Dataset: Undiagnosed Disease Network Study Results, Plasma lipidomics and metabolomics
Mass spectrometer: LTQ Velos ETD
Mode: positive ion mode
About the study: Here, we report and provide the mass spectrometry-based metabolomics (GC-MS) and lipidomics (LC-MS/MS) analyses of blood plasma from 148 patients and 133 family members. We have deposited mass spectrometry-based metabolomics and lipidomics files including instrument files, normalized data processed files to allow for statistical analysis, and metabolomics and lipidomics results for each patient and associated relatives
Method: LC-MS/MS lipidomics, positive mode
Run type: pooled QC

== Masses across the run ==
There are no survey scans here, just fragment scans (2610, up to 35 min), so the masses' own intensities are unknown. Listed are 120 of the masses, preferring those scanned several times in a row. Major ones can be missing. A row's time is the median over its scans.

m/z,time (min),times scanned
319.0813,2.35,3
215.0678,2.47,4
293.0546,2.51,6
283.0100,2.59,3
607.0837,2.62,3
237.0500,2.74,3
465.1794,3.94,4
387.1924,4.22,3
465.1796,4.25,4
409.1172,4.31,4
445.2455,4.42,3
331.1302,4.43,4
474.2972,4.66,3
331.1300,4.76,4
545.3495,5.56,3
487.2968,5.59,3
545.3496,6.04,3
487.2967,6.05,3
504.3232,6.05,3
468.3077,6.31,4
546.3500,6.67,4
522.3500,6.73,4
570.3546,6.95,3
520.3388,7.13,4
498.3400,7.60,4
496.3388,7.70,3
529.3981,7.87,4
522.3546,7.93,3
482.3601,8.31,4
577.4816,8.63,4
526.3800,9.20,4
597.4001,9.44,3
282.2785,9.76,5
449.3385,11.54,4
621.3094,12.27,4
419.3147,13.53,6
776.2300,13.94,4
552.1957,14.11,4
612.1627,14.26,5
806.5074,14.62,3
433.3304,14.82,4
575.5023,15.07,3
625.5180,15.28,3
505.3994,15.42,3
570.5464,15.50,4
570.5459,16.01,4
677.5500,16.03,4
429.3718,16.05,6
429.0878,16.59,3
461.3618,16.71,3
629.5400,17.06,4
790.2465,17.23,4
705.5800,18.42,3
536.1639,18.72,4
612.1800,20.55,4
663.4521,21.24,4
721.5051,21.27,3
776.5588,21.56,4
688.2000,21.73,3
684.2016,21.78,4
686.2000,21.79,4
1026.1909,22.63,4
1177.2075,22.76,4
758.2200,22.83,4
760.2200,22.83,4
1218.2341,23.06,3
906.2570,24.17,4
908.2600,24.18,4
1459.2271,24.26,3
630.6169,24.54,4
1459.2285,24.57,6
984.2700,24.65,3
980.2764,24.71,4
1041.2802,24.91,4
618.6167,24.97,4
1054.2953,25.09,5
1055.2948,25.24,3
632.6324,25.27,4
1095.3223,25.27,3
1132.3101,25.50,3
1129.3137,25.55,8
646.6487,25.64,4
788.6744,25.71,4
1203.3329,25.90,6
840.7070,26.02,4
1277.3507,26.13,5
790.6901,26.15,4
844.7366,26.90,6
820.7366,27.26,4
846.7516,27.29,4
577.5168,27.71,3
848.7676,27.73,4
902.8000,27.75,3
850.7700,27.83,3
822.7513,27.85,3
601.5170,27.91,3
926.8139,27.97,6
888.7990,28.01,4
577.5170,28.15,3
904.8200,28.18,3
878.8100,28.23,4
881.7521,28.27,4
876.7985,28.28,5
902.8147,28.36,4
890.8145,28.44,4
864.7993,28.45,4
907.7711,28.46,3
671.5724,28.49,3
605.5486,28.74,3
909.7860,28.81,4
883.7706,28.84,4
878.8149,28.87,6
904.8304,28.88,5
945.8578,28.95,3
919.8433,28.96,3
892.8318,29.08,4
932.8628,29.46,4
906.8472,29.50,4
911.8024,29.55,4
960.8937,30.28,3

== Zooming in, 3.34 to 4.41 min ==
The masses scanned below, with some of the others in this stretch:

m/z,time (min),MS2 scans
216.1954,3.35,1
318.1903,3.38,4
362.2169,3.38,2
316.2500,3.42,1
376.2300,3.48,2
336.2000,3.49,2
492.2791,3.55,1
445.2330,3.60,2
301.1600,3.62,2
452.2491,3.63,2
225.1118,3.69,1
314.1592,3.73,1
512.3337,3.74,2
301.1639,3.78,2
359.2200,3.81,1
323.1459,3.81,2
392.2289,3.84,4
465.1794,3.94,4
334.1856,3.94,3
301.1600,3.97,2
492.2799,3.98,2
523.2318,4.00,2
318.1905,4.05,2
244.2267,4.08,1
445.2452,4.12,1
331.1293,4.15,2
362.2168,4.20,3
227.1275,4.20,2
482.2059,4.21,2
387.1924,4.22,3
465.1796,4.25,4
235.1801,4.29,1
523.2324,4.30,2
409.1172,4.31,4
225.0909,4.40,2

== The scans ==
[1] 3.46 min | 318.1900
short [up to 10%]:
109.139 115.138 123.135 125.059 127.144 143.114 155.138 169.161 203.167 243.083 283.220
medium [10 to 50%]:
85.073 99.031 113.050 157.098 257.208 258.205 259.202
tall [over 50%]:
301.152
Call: The ion is C15H28NO6+. This scan alone may not settle the call.

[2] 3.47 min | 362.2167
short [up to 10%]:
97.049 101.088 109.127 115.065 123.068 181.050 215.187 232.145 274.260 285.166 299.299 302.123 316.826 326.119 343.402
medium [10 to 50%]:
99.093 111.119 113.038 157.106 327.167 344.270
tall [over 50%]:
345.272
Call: The ion is C17H32NO7+. This scan alone may not settle the call. Some main peaks are unassigned, so the spectrum may be mixed.

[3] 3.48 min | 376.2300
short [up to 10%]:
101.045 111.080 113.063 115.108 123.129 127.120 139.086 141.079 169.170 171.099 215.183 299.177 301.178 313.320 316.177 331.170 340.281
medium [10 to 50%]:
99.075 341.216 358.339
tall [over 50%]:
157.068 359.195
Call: By mass alone: 169.170 C10H21N2+, 111.080 C7H11O+.

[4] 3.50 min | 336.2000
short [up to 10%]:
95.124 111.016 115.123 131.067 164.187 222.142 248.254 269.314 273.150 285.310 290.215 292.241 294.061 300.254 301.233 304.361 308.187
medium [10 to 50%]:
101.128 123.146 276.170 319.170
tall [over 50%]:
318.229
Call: Tentative composition C15H30NO7+. This scan alone may not settle the call.

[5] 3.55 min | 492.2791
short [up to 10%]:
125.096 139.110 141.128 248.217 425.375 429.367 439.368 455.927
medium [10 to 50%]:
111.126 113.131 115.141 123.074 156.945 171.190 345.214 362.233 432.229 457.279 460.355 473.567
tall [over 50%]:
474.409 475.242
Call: The ion is C23H42NO10+. This scan alone may not settle the call.

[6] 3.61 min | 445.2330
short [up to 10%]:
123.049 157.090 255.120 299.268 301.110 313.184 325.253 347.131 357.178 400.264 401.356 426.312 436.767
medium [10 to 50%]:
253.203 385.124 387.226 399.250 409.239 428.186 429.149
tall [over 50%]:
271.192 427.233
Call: Tentative composition C24H33N2O6+. This scan alone may not settle the call.

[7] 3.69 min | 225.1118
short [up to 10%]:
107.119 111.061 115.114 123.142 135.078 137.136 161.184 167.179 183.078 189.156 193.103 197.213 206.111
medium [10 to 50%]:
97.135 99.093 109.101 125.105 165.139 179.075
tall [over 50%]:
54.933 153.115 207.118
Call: The ion is C12H17O4+. This scan alone may not settle the call. Some main peaks are unassigned, so the spectrum may be mixed.

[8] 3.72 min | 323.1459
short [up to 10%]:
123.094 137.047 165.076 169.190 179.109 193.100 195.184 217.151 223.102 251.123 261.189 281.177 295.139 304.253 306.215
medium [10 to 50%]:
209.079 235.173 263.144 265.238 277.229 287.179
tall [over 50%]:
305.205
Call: The ion is C15H24NaO6+. Another ion of the same compound would help confirm this.

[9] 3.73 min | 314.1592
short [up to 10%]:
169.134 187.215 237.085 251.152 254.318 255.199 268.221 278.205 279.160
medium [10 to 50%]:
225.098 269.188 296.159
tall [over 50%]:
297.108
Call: Tentative composition C15H24NO6+. This scan alone may not settle the call. Some main peaks are unassigned, so the spectrum may be mixed.

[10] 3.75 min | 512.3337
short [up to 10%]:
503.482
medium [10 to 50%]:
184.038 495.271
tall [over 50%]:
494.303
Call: The ion is C24H51NO8P+. This scan alone may not settle the call.

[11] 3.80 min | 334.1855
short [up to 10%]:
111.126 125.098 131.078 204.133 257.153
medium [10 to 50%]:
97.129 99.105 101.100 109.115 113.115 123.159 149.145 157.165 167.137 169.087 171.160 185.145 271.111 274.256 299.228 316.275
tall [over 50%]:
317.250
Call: The ion is C15H28NO7+. This scan alone may not settle the call. Some main peaks are unassigned, so the spectrum may be mixed.

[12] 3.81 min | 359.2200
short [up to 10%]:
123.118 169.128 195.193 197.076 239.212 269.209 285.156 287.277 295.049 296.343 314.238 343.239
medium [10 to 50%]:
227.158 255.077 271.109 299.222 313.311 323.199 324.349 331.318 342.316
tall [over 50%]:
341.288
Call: The ion is C22H31O4+. This scan alone may not settle the call.

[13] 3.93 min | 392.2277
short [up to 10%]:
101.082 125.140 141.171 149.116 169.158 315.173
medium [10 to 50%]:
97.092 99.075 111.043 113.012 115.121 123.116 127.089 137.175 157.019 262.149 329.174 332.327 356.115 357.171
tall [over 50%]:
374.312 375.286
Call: Tentative composition C18H34NO8+. This scan alone may not settle the call. Some main peaks are unassigned, so the spectrum may be mixed.

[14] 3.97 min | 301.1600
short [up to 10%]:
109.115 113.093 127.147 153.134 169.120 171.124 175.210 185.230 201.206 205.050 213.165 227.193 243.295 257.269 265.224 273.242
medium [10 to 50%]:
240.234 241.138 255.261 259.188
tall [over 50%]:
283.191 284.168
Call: Losses from the precursor: C2H4O2 to 241.138. By mass alone: 127.147 C9H19+.

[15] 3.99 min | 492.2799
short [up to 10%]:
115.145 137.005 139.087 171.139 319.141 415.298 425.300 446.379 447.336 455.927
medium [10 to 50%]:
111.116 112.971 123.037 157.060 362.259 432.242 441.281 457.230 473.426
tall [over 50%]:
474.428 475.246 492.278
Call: The ion is C23H42NO10+. This scan alone may not settle the call.

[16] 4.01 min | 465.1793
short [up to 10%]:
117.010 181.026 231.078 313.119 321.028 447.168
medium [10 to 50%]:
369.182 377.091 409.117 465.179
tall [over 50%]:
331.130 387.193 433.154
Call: Losses from the precursor: CH4O to 433.154, C4H8 to 409.117. Tentative formulas, best first: C20H35O8P2+, score 0.66. Top candidate: [M+H]+ of C20H34O8P2. Under C20H35O8P2+: assigned product ions: 447.168 C20H33O7P2+, 433.154 C19H31O7P2+, 409.117 C16H27O8P2+, 377.091 C15H23O7P2+, 369.182 C19H30O5P+, 321.028 C11H15O7P2+, 313.119 C15H22O5P+, 181.026 C5H10O5P+.

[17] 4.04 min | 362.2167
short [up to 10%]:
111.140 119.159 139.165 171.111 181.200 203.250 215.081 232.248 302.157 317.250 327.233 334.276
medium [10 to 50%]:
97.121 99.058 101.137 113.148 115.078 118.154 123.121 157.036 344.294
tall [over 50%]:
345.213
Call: The ion is C17H32NO7+. This scan alone may not settle the call.

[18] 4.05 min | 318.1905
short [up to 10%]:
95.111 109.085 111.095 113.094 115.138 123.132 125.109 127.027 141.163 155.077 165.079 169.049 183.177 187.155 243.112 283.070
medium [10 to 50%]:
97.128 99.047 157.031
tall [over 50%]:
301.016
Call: The ion is C15H28NO6+. This scan alone may not settle the call. Some main peaks are unassigned, so the spectrum may be mixed.

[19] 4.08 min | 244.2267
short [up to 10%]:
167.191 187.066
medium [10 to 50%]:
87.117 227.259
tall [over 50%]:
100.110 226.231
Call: Tentative composition C14H30NO2+. This scan alone may not settle the call.

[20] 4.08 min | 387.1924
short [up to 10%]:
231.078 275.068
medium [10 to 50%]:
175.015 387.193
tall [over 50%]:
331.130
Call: Losses from the precursor: C4H8 to 331.130. Tentative formulas, best first: C19H32O6P+, score 0.56; C24H28NaO3+, score 0.09. Top candidate: [M+H]+ of C19H31O6P. Under C19H32O6P+: peaks explained: 331.130 C15H24O6P+, 275.068 C11H16O6P+, 231.078 C10H16O4P+, 175.015 C6H8O4P+.

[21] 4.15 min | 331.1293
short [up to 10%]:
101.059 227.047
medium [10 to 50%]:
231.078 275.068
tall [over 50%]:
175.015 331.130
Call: Tentative composition C15H24O6P+. Estimated probability 0.50.
Ranked candidates for C15H23O6P [M+H]+: 0.15 CCCCOP(=O)(OCC1(CO)COC1)Oc1ccccc1 (in silico); 0.85 something else
Assigned peaks: 101.059 C5H9O2+; 175.015 C6H8O4P+; 227.047 C10H12O4P+; 231.078 C10H16O4P+; 275.068 C11H16O6P+ loss of C4H8; 331.130 precursor

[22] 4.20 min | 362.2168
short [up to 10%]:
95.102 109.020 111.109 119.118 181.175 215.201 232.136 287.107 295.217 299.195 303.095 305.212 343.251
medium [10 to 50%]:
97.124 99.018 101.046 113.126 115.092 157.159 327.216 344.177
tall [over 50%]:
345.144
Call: The ion is C17H32NO7+. This scan alone may not settle the call. Some main peaks are unassigned, so the spectrum may be mixed.

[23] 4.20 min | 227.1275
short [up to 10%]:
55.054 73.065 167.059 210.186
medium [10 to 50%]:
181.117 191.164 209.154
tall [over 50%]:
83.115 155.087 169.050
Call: The ion is C12H19O4+. This scan alone may not settle the call. Some main peaks are unassigned, so the spectrum may be mixed.

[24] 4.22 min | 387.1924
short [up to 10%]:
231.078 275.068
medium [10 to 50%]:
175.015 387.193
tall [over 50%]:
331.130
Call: Losses from the precursor: C4H8 to 331.130. Tentative formulas, best first: C19H32O6P+, score 0.56; C24H28NaO3+, score 0.09. Top candidate: [M+H]+ of C19H31O6P. Under C19H32O6P+: assigned ions: 331.130 C15H24O6P+, 275.068 C11H16O6P+, 231.078 C10H16O4P+, 175.015 C6H8O4P+.

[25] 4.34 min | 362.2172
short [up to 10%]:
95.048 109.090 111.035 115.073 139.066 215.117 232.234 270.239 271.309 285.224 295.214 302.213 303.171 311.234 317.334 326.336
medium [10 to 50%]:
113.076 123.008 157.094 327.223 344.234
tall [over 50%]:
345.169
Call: The ion is C17H32NO7+. This scan alone may not settle the call. Some main peaks are unassigned, so the spectrum may be mixed.

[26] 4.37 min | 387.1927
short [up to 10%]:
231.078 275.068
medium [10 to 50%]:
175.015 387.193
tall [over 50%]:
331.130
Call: Losses from the precursor: C4H8 to 331.130. Tentative formulas, best first: C19H32O6P+, score 0.43.

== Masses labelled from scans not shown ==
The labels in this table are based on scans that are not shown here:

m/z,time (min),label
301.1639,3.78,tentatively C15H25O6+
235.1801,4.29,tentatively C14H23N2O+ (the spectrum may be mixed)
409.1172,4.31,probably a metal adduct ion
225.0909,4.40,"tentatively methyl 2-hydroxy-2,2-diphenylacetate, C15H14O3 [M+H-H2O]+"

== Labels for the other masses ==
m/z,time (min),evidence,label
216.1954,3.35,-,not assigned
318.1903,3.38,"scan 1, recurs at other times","probably C15H28NO6+ (perhaps background, or a peak's tail)"
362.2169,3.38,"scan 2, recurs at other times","probably C17H32NO7+ (the spectrum may be mixed) (perhaps background, or a peak's tail)"
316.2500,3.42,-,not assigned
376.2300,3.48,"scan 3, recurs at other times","not assigned (perhaps background, or a peak's tail)"
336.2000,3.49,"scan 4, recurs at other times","tentatively C15H30NO7+ (perhaps background, or a peak's tail)"
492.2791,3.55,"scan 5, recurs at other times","probably C23H42NO10+ (perhaps background, or a peak's tail)"
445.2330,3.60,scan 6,tentatively C24H33N2O6+
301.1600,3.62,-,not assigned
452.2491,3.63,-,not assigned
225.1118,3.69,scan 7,probably C12H17O4+ (the spectrum may be mixed)
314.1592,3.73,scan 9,tentatively C15H24NO6+ (the spectrum may be mixed)
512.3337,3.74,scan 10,probably C24H51NO8P+
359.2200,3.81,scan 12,probably C22H31O4+
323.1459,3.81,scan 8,probably C15H24NaO6+
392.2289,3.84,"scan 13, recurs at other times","tentatively C18H34NO8+ (the spectrum may be mixed) (perhaps background, or a peak's tail)"
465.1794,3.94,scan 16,not assigned
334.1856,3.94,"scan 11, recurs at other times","probably C15H28NO7+ (the spectrum may be mixed) (perhaps background, or a peak's tail)"
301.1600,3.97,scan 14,not assigned
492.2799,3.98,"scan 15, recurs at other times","probably C23H42NO10+ (perhaps background, or a peak's tail)"
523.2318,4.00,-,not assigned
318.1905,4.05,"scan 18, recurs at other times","probably C15H28NO6+ (the spectrum may be mixed) (perhaps background, or a peak's tail)"
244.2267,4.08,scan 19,tentatively C14H30NO2+
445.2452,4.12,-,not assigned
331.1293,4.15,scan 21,tentatively C15H24O6P+
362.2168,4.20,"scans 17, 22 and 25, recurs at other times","probably C17H32NO7+ (perhaps background, or a peak's tail)"
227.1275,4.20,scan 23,probably C12H19O4+ (the spectrum may be mixed)
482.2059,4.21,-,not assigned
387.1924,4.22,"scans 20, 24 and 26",not assigned
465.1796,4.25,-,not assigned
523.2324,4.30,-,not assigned